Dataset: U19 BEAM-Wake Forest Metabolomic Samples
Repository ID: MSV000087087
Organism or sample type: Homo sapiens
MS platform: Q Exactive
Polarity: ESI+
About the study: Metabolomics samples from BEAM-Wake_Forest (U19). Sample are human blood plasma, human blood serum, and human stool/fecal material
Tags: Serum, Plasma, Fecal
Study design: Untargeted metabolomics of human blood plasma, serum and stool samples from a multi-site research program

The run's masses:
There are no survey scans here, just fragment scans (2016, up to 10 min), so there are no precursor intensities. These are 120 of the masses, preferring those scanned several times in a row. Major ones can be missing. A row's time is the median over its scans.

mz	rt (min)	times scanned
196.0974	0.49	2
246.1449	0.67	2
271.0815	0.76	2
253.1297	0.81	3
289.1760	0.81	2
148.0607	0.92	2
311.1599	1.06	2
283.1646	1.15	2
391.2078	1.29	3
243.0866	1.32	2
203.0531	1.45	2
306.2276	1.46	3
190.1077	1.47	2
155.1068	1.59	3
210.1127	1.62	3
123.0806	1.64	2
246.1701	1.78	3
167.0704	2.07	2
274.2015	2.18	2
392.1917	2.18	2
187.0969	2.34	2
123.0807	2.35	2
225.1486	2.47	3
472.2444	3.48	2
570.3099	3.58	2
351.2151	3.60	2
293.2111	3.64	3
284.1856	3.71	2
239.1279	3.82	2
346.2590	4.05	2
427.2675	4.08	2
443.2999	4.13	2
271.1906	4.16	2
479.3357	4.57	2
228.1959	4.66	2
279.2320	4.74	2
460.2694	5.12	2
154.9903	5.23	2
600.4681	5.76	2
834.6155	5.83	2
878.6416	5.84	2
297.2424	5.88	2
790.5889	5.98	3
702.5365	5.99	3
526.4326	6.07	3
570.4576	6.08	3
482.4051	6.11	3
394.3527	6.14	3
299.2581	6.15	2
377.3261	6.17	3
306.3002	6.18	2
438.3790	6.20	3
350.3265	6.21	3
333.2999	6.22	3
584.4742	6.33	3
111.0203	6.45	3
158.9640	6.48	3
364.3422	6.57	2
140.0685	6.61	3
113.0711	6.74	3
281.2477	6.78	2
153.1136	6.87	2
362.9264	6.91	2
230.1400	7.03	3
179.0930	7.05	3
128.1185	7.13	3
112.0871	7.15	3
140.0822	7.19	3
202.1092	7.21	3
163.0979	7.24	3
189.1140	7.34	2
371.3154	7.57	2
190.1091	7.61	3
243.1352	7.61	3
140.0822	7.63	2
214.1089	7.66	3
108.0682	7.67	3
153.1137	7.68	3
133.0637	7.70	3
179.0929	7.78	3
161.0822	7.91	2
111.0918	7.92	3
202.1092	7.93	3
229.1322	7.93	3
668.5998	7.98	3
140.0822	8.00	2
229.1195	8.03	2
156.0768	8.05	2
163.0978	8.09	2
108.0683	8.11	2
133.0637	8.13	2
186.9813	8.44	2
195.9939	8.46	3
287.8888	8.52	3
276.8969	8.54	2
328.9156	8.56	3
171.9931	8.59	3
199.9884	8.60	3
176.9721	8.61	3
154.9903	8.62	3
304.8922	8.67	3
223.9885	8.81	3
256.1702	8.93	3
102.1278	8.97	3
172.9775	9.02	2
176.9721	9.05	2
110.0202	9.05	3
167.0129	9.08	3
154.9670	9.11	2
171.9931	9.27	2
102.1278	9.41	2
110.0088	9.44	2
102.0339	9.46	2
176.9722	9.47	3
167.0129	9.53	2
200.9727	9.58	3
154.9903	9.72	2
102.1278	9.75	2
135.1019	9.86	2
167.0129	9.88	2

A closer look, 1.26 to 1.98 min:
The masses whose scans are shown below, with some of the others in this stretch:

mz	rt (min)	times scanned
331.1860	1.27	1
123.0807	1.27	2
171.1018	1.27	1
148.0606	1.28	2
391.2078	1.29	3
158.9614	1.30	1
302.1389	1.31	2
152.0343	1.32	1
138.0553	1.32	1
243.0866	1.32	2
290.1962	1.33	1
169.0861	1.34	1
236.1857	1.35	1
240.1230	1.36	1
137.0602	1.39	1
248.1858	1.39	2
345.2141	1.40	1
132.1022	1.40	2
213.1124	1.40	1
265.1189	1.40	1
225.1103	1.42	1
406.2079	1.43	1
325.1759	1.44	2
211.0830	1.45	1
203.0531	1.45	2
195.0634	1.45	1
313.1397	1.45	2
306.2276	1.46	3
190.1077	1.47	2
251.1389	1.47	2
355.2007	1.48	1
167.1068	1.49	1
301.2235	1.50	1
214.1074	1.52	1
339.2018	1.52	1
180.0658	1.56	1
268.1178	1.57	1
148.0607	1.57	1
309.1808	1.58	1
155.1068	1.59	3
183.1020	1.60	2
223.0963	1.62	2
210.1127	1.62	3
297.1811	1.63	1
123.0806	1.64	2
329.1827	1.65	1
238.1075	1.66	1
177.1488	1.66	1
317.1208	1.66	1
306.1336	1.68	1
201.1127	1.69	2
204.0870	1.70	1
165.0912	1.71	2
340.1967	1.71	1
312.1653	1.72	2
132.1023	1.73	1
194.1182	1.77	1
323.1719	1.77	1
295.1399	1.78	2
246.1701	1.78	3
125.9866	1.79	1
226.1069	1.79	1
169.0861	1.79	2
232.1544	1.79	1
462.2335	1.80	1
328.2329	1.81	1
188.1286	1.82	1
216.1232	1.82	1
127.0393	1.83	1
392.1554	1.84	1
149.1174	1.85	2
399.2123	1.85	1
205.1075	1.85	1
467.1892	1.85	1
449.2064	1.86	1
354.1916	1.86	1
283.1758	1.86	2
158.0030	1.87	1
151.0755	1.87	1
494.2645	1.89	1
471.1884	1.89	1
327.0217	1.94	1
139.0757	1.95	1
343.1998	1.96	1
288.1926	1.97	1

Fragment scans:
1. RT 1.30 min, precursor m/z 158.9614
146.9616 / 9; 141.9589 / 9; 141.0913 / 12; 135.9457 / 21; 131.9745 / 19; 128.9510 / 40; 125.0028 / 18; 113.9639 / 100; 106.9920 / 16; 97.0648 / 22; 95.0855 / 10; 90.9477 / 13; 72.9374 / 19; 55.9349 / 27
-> Likely salt cluster ion. (p = 0.80)

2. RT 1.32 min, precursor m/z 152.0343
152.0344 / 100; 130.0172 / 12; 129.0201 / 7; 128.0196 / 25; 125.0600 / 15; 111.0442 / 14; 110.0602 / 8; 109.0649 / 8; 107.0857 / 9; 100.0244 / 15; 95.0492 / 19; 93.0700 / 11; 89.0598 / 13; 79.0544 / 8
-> By mass alone: 89.0598 C4H9O2+. Possible markers: 89.0598 (polyethylene glycol unit). No confident formula. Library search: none.

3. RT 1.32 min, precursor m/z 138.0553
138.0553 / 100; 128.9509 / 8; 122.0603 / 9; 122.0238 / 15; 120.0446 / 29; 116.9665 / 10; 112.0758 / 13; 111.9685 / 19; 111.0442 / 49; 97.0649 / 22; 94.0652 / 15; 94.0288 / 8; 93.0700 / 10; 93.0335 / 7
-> Best ion formula, uncertain: C7H8NO2+. (p = 0.77).
Assigned peaks: 93.0335 C6H5O+ (loss of CH3NO); 94.0288 C5H4NO+ (loss of C2H4O); 94.0652 C6H8N+ (loss of CO2); 111.0442 C6H7O2+ (loss of HCN); 120.0446 C7H6NO+ (loss of H2O); 122.0238 C6H4NO2+ (loss of CH4); 138.0553 C7H8NO2+ precursor

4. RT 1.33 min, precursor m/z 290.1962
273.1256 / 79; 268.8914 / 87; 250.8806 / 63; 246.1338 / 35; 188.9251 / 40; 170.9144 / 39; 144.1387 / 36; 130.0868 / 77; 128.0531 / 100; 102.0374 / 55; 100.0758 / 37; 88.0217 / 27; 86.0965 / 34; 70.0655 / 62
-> Best ion formula, uncertain: C14H28NO5+. A better scan would help confirm this. Much of the strong signal is not assigned to this ion.

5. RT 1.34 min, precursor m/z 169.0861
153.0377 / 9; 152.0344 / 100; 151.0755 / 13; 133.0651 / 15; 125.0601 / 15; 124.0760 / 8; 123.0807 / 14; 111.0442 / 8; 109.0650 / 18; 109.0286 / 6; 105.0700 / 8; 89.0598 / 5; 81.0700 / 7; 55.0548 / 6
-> C9H13O3+; most likely C9H12O3 as [M+H]+. No structure assigned. Much of the strong signal is not assigned to this ion.

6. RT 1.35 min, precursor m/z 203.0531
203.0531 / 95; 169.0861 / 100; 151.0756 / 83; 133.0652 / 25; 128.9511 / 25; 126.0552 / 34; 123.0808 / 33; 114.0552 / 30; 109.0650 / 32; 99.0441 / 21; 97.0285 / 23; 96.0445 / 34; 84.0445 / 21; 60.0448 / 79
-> Best ion formula, uncertain: C6H12NaO6+. This ion alone may not settle the call. Much of the strong signal is not assigned to this ion.

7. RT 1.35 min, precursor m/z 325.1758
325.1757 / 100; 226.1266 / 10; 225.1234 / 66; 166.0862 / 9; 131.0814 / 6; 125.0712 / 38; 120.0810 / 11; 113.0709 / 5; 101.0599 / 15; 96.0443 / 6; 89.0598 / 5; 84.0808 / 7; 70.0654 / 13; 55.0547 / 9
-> C16H25N2O5+; most likely C16H24N2O5 as [M+H]+. No structure assigned. A better scan would help confirm this. (p = 0.72).
Assigned peaks: 55.0547 C4H7+; 70.0654 C4H8N+; 84.0808 C5H10N+; 89.0598 C4H9O2+; 96.0443 C5H6NO+; 101.0599 C5H9O2+; 113.0709 C5H9N2O+; 120.0810 C8H10N+; 125.0712 C6H9N2O+; 131.0814 C5H11N2O2+; 166.0862 C9H12NO2+; 225.1234 C11H17N2O3+; 325.1757 C16H25N2O5+ precursor

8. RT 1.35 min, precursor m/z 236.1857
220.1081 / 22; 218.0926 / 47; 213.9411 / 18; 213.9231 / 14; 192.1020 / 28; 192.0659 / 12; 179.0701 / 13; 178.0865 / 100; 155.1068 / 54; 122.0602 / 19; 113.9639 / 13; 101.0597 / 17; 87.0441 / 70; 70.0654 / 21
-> Best ion formula, uncertain: C11H26NO4+.

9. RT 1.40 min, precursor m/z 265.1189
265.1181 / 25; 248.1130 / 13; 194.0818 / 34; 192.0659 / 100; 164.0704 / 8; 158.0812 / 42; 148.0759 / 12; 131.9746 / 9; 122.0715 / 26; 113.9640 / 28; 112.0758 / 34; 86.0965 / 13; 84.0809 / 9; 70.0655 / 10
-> Ion formula C13H17N2O4+; adduct and structure open. (p = 0.99).
Assigned peaks: 70.0655 C4H8N+; 84.0809 C5H10N+; 86.0965 C5H12N+; 112.0758 C6H10NO+; 148.0759 C9H10NO+; 158.0812 C7H12NO3+; 164.0704 C9H10NO2+; 192.0659 C10H10NO3+ (loss of C3H7NO); 194.0818 C10H12NO3+ (loss of C3H5NO); 265.1181 C13H17N2O4+ precursor

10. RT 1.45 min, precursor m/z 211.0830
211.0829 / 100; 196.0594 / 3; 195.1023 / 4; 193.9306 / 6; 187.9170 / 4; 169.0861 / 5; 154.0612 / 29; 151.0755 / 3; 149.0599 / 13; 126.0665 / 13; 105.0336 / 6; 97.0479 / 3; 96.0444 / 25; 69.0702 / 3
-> C8H11N4O3+; most likely C8H10N4O3 as [M+H]+. No structure assigned. (p = 0.98). Likely class: Imidazopyrimidines.
Candidates for C8H10N4O3 [M+H]+, with the chance of each: 1,3,7-trimethyluric acid, Cn1c(=O)c2c(nc(O)n2C)n(C)c1=O (42%); 1,7,9-trimethyl-3H-purine-2,6,8-trione, Cn1c(=O)[nH]c2c(c1=O)n(C)c(=O)n2C (12%); 1,3,9-trimethyluric acid, Cn1c(=O)c2[nH]c(=O)n(C)c2n(C)c1=O (10%); other (36%)
Assigned peaks: 69.0702 C5H9+; 96.0444 C5H6NO+; 126.0665 C5H8N3O+ (loss of C3H3NO2); 154.0612 C6H8N3O2+ (loss of C2H3NO); 196.0594 C7H8N4O3+•; 211.0829 C8H11N4O3+ precursor

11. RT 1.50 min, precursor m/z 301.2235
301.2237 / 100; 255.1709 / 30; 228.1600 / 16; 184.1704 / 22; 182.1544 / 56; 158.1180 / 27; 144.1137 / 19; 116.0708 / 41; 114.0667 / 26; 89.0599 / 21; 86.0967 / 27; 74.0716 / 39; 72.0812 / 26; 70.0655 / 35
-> Ion formula C14H29N4O3+; adduct and structure open. (p = 0.90).
Assigned peaks: 70.0655 C4H8N+; 72.0812 C4H10N+; 86.0967 C5H12N+; 114.0667 C4H8N3O+; 116.0708 C5H10NO2+; 144.1137 C6H14N3O+; 158.1180 C8H16NO2+; 182.1544 C11H20NO+; 184.1704 C11H22NO+; 228.1600 C12H22NO3+ (loss of C2H7N3); 255.1709 C13H23N2O3+ (loss of CH6N2); 301.2237 C14H29N4O3+ precursor

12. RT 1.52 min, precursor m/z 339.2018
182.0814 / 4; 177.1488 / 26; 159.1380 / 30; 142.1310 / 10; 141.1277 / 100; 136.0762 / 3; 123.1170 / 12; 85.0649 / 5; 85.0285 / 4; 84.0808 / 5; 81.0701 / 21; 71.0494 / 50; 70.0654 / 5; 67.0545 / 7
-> C15H31O8+; most likely C15H30O8 as [M+H]+. No structure assigned. (p = 0.95). Likely class: Fatty Acyls.
Assigned peaks: 67.0545 C5H7+; 71.0494 C4H7O+; 81.0701 C6H9+; 85.0649 C5H9O+; 123.1170 C9H15+; 141.1277 C9H17O+; 159.1380 C9H19O2+; 177.1488 C9H21O3+

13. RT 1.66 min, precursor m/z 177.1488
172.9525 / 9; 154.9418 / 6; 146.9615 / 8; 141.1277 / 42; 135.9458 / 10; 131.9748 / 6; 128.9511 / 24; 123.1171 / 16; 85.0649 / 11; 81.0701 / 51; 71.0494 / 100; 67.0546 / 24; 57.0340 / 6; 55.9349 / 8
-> C9H21O3+; most likely C9H20O3 as [M+H]+. No structure assigned. (p = 0.96).
Assigned peaks: 57.0340 C3H5O+; 67.0546 C5H7+; 71.0494 C4H7O+; 81.0701 C6H9+; 85.0649 C5H9O+; 123.1171 C9H15+ (loss of 3 H2O); 141.1277 C9H17O+ (loss of 2 H2O)

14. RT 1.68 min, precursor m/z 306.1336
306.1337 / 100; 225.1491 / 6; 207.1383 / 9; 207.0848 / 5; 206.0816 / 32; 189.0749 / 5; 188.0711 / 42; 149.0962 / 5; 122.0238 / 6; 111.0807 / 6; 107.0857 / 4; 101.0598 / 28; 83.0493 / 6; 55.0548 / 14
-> Best ion formula, uncertain: C16H20NO5+. (p = 0.74).
Assigned peaks: 55.0548 C4H7+; 83.0493 C5H7O+; 101.0598 C5H9O2+; 107.0857 C8H11+; 111.0807 C7H11O+; 122.0238 C6H4NO2+; 149.0962 C10H13O+; 188.0711 C11H10NO2+; 206.0816 C11H12NO3+; 207.1383 C13H19O2+ (loss of C3HNO3); 306.1337 C16H20NO5+ precursor

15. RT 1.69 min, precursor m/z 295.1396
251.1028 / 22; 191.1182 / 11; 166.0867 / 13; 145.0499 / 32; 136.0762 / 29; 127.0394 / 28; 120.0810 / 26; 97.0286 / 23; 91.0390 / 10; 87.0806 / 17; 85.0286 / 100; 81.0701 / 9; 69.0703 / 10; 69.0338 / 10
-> By mass alone: 166.0867 C9H12NO2+, 145.0499 C6H9O4+, 136.0762 C8H10NO+, 120.0810 C8H10N+, 91.0390 C3H7O3+, 87.0806 C5H11O+, 85.0286 C4H5O2+, 81.0701 C6H9+, 69.0703 C5H9+, 69.0338 C4H5O+. Possible markers: 136.0762 (tyrosine immonium), 120.0810 (phenylalanine immonium). Tentative formulas, best first: C13H19N4O4+, score 0.16. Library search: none.

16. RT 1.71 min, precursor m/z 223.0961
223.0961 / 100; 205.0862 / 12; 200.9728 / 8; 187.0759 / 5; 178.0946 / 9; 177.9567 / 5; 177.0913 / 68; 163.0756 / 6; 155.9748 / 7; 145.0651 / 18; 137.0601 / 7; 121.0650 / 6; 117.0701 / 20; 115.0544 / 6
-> Ion C12H15O4+; neutral C12H14O4, RDBE 6; structure open.
Assigned peaks: 115.0544 C9H7+; 117.0701 C9H9+; 121.0650 C8H9O+; 137.0601 C8H9O2+ (loss of C4H6O2); 145.0651 C10H9O+ (loss of C2H6O3); 163.0756 C10H11O2+ (loss of C2H4O2); 177.0913 C11H13O2+ (loss of CH2O2); 187.0759 C12H11O2+ (loss of 2 H2O); 205.0862 C12H13O3+ (loss of H2O); 223.0961 C12H15O4+ precursor

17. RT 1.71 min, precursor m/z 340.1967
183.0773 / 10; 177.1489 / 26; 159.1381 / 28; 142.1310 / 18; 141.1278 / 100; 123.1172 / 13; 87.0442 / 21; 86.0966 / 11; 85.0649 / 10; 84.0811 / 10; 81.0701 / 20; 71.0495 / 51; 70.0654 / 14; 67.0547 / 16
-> Best ion formula, uncertain: C14H30NO8+. (p = 0.81).
Assigned peaks: 67.0547 C5H7+; 70.0654 C4H8N+; 71.0495 C4H7O+; 81.0701 C6H9+; 84.0811 C5H10N+; 85.0649 C5H9O+; 86.0966 C5H12N+; 87.0442 C4H7O2+; 123.1172 C9H15+; 141.1278 C9H17O+; 159.1381 C9H19O2+; 177.1489 C9H21O3+

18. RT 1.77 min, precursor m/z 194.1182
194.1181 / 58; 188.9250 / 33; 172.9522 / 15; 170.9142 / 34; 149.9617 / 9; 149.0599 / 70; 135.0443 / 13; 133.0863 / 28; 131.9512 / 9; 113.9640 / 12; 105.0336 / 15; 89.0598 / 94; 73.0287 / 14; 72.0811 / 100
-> C11H16NO2+; most likely C11H15NO2 as [M+H]+. No structure assigned. (p = 0.89). Likely class: Benzene and substituted derivatives.
Candidates for C11H15NO2 [M+H]+, with the chance of each: 2-(Dimethylamino)ethyl benzoate, CN(C)CCOC(=O)c1ccccc1 (40%); other (60%)
Assigned peaks: 72.0811 C4H10N+; 73.0287 C3H5O2+; 105.0336 C7H5O+ (loss of C4H11NO); 135.0443 C8H7O2+ (loss of C3H9N); 149.0599 C9H9O2+ (loss of C2H7N); 194.1181 C11H16NO2+ precursor

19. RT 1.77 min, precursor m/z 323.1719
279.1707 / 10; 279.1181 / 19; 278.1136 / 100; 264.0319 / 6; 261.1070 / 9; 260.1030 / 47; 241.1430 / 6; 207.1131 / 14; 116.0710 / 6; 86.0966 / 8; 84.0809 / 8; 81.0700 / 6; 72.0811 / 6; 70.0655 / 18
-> Best ion formula, uncertain: C15H23N4O4+. A better scan would help confirm this. (p = 0.74).
Assigned peaks: 70.0655 C4H8N+; 72.0811 C4H10N+; 81.0700 C6H9+; 84.0809 C5H10N+; 86.0966 C5H12N+; 116.0710 C5H10NO2+; 207.1131 C11H15N2O2+; 241.1430 C13H21O4+ (loss of C2H2N4); 260.1030 C13H14N3O3+; 278.1136 C13H16N3O4+ (loss of C2H7N)

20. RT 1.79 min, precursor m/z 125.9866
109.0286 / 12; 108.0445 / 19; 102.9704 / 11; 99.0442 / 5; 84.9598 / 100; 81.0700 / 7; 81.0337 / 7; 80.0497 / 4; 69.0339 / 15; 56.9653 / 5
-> Probably not a sample metabolite as such: calcium adduct ion, CaC3H4NO2+. (p = 0.65)

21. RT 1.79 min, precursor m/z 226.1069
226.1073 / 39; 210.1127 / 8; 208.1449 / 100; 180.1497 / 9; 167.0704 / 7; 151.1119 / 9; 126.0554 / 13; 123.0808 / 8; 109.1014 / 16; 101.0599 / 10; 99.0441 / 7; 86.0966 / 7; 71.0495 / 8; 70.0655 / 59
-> Ion formula C11H16NO4+; adduct and structure open. A better scan would help confirm this.

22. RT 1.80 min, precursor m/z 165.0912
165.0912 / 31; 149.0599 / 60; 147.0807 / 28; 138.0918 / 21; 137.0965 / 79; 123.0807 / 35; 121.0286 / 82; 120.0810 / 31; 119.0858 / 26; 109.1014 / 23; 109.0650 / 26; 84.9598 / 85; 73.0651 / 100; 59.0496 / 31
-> Precursor loses H2O to 147.0807, CO to 137.0965, C2H2O to 123.0807, CH2O2 to 119.0858. By mass alone: 137.0965 C9H13O+, 123.0807 C8H11O+, 120.0810 C8H10N+, 119.0858 C9H11+, 109.1014 C8H13+, 109.0650 C7H9O+, 73.0651 C4H9O+, 59.0496 C3H7O+. Possible markers: 120.0810 (phenylalanine immonium). No confident formula. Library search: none.

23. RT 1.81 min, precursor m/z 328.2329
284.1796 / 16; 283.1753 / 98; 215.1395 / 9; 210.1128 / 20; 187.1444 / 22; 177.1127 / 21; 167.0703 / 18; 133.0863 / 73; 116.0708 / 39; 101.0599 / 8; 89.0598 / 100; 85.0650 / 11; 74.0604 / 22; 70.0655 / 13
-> Best ion formula, uncertain: C14H34NO7+. (p = 0.70).
Assigned peaks: 85.0650 C5H9O+; 89.0598 C4H9O2+; 101.0599 C5H9O2+; 133.0863 C6H13O3+; 167.0703 C9H11O3+; 177.1127 C8H17O4+; 283.1753 C12H27O7+ (loss of C2H7N)

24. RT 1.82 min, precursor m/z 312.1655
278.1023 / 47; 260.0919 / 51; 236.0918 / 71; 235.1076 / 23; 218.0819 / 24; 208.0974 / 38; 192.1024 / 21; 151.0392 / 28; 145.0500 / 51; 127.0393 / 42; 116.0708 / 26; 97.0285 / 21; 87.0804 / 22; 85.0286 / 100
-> By mass alone: 116.0708 C5H10NO2+, 97.0285 C5H5O2+, 87.0804 C5H11O+, 85.0286 C4H5O2+. No confident formula. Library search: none.

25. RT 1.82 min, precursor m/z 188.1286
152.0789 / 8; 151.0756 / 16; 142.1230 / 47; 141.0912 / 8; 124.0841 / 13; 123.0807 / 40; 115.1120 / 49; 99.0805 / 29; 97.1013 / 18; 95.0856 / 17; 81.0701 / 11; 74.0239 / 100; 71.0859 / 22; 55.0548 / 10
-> Tentatively 2-amino-4-oxononanoic acid, CCCCCC(=O)CC(N)C(=O)O (C9H17NO3, [M+H]+). (p = 0.69). Likely class: Carboxylic acids and derivatives.
Candidates for C9H17NO3 [M+H]+, with the chance of each: 2-amino-4-oxononanoic acid, CCCCCC(=O)CC(N)C(=O)O (69%); other (31%)
Assigned peaks: 55.0548 C4H7+; 71.0859 C5H11+; 74.0239 C2H4NO2+; 81.0701 C6H9+; 95.0856 C7H11+ (loss of C2H7NO3); 97.1013 C7H13+ (loss of C2H5NO3); 99.0805 C6H11O+ (loss of C3H7NO2); 115.1120 C7H15O+ (loss of C2H3NO2); 123.0807 C8H11O+; 141.0912 C8H13O2+ (loss of CH5NO); 142.1230 C8H16NO+ (loss of CH2O2)

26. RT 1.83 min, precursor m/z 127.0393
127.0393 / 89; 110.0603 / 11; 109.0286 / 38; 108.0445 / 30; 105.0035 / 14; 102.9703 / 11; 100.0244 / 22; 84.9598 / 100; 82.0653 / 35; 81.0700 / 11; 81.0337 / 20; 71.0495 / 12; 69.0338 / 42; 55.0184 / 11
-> Best ion formula, uncertain: C6H7O3+.

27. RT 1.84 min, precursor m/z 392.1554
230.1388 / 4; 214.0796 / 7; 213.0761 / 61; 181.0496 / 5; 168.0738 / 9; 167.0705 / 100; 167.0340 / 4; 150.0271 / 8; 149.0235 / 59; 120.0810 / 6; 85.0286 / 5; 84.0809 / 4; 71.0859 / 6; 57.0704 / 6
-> C16H26NO10+; most likely C16H22O10 as [M+NH4]+. No structure assigned. (p = 0.96). Likely class: Organooxygen compounds.
Assigned peaks: 57.0704 C4H9+; 71.0859 C5H11+; 85.0286 C4H5O2+; 149.0235 C8H5O3+; 167.0340 C8H7O4+; 167.0705 C9H11O3+; 181.0496 C9H9O4+; 213.0761 C10H13O5+

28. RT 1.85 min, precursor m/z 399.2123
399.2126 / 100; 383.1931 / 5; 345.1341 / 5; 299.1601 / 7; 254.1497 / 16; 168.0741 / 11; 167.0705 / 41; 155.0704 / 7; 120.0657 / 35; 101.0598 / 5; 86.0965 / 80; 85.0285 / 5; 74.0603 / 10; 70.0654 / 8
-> By mass alone: 155.0704 C8H11O3+, 120.0657 C4H10NO3+, 101.0598 C5H9O2+, 86.0965 C5H12N+, 85.0285 C4H5O2+, 74.0603 C3H8NO+, 70.0654 C4H8N+. Possible markers: 86.0965 (leucine or isoleucine immonium). Tentative formulas, best first: C19H31N2O7+, score 0.49. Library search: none.

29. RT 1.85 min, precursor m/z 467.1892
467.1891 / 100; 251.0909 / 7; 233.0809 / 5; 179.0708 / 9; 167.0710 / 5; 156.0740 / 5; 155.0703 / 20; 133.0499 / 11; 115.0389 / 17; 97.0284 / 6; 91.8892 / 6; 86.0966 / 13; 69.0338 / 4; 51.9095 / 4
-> By mass alone: 167.0710 C9H11O3+, 155.0703 C8H11O3+, 133.0499 C5H9O4+, 115.0389 C5H7O3+, 97.0284 C5H5O2+, 86.0966 C5H12N+, 69.0338 C4H5O+. Possible markers: 86.0966 (leucine or isoleucine immonium). No confident formula. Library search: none.

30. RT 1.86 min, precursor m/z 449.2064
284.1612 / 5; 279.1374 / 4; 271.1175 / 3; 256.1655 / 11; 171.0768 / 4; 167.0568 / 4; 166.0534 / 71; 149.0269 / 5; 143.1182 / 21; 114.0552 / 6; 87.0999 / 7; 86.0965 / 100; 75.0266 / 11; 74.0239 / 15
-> C18H33N4O7S+; most likely C18H32N4O7S as [M+H]+. No structure assigned. (p = 0.96). Likely class: Polypeptides.
Candidates for C18H32N4O7S [M+H]+, with the chance of each: CC(=O)NC(C)C(=O)NCC(=O)NC(CC(C)C)C(=O)NC(CCS(C)=O)C(=O)O (in silico) (6%); CCC(C)C(NC(=O)CNC(=O)C(C)NC(C)=O)C(=O)NC(CCS(C)=O)C(=O)O (in silico) (4%); other (90%)
Assigned peaks: 74.0239 C2H4NO2+; 75.0266 C3H7S+; 86.0965 C5H12N+; 114.0552 C5H8NO2+; 143.1182 C7H15N2O+; 149.0269 C5H9O3S+; 166.0534 C5H12NO3S+; 171.0768 C7H11N2O3+; 256.1655 C12H22N3O3+; 284.1612 C13H22N3O4+

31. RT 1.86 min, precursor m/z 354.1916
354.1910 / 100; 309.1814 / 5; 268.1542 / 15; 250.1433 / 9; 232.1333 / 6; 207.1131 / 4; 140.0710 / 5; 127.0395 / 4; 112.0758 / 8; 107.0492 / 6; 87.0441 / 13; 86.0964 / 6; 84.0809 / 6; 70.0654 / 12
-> Best ion formula, uncertain: C18H28NO6+. (p = 0.58).
Candidates for C18H27NO6 [M+H]+, with the chance of each: COC1COC(=O)C2CCCN2C(=O)C(C)COC(=O)CC=CC1C (21%); O=C(O)CCCN1CCOCCOc2ccccc2OCCOCC1 (6%); COC1COC(=O)C(C)COC(=O)C2CCCN2C(=O)CC=CC1C (6%); other (67%)
Assigned peaks: 70.0654 C4H8N+; 84.0809 C5H10N+; 86.0964 C5H12N+; 87.0441 C4H7O2+; 107.0492 C7H7O+; 112.0758 C6H10NO+; 127.0395 C6H7O3+; 140.0710 C7H10NO2+; 232.1333 C14H18NO2+; 250.1433 C14H20NO3+; 268.1542 C14H22NO4+ (loss of C4H6O2); 354.1910 C18H28NO6+ precursor

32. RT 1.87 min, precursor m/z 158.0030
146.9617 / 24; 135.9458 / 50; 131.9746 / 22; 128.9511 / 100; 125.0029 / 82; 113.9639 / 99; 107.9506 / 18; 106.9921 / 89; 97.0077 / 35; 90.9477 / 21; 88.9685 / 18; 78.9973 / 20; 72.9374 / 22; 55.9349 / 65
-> Probably not a sample metabolite as such: iron adduct ion, FeC5H10O2+. (p = 0.97)

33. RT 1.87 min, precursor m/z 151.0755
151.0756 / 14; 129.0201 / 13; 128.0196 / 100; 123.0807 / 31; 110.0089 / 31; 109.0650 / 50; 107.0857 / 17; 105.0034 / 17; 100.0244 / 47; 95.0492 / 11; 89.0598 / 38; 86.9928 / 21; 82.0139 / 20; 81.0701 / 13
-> Ion formula C9H11O2+; adduct and structure open. Much of the strong signal is not assigned to this ion.

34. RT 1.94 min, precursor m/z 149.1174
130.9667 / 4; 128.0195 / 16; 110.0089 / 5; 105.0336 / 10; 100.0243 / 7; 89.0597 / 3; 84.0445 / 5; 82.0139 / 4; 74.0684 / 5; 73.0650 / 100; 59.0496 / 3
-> C7H17O3+; most likely C7H16O3 as [M+H]+. No structure assigned. (p = 0.96). Likely class: Organooxygen compounds.
Assigned peaks: 73.0650 C4H9O+ (loss of C3H8O2)

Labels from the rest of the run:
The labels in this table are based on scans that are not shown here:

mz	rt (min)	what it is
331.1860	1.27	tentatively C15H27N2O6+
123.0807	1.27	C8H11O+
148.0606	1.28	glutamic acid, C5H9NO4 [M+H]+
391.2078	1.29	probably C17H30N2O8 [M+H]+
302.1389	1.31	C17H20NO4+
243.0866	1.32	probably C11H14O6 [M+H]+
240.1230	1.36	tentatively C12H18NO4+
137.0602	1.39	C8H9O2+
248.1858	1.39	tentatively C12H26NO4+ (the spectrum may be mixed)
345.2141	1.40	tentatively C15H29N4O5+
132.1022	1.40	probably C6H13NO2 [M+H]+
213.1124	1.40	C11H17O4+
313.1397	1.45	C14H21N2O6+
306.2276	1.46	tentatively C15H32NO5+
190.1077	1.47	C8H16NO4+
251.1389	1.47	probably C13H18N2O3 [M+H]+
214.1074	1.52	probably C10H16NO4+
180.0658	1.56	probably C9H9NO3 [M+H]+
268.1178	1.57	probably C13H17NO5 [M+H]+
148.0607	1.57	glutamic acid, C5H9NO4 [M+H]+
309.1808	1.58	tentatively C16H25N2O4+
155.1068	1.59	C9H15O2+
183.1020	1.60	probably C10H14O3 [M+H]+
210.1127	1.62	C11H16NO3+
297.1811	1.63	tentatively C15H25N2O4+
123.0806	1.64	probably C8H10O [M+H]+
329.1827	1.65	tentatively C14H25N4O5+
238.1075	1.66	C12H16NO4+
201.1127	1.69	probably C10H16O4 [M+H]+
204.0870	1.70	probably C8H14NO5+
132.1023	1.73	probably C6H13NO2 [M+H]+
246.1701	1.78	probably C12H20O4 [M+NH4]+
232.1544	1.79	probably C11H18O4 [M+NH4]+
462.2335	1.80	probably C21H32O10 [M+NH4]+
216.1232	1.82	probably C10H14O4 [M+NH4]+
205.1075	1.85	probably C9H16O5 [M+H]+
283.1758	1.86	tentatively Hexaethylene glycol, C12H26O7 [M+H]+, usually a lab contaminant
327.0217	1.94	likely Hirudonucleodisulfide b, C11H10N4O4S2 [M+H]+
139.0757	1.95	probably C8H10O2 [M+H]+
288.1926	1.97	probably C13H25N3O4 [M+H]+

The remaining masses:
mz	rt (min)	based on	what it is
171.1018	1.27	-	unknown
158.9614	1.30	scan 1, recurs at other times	probably a salt cluster ion (perhaps background, or a peak's tail)
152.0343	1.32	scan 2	unknown
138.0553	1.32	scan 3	tentatively C7H8NO2+
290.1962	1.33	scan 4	tentatively C14H28NO5+ (the spectrum may be mixed)
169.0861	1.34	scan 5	probably C9H12O3 [M+H]+ (the spectrum may be mixed)
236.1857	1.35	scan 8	tentatively C11H26NO4+
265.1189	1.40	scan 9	C13H17N2O4+
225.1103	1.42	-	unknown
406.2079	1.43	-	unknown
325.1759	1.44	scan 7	probably C16H24N2O5 [M+H]+
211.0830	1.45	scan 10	probably C8H10N4O3 [M+H]+
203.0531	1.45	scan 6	tentatively C6H12NaO6+ (the spectrum may be mixed)
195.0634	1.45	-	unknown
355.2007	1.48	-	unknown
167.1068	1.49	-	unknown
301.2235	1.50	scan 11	C14H29N4O3+
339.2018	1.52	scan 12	probably C15H30O8 [M+H]+
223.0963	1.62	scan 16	C12H15O4+
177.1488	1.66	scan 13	probably C9H20O3 [M+H]+
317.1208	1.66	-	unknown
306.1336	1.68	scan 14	tentatively C16H20NO5+
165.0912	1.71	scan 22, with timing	probably [M+H-2H2O]+ of the molecule that gives 201.1127 (C10H16O4)
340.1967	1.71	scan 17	tentatively C14H30NO8+
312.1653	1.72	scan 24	unknown
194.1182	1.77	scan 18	probably C11H15NO2 [M+H]+
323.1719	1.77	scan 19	tentatively C15H23N4O4+
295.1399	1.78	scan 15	unknown
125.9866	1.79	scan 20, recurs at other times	probably a calcium adduct ion (perhaps background, or a peak's tail)
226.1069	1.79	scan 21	probably C11H16NO4+
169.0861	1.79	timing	probably [M+H-2H2O]+ of the molecule that gives 205.1075 (C9H16O5)
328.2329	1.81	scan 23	tentatively C14H34NO7+
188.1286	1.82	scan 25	tentatively 2-amino-4-oxononanoic acid, C9H17NO3 [M+H]+
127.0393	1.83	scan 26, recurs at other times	tentatively C6H7O3+ (perhaps background, or a peak's tail)
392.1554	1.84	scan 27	probably C16H22O10 [M+NH4]+
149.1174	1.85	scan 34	probably C7H16O3 [M+H]+
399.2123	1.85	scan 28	unknown
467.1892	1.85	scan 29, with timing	probably [M+Na]+ of the molecule that gives 462.2335 (C21H32O10)
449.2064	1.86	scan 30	probably C18H32N4O7S [M+H]+
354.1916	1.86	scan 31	tentatively C18H28NO6+
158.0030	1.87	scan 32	probably an iron adduct ion
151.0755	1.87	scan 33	probably C9H11O2+ (the spectrum may be mixed)
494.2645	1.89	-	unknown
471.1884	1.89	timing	probably [M+Na]+ of the molecule that gives 449.2064 (C18H32N4O7S)
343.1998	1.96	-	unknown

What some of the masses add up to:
- At 1.69 min, 2 masses probably come from one molecule, C10H16O4: 201.1127 [M+H]+ and 165.0912 [M+H-2H2O]+.
- At 1.80 min, 2 masses probably come from one molecule, C21H32O10: 462.2335 [M+NH4]+ and 467.1892 [M+Na]+.
- At 1.85 min, 2 masses probably come from one molecule, C9H16O5: 205.1075 [M+H]+ and 169.0861 [M+H-2H2O]+.
- At 1.86 min, 2 masses probably come from one molecule, C18H32N4O7S: 449.2064 [M+H]+ and 471.1884 [M+Na]+.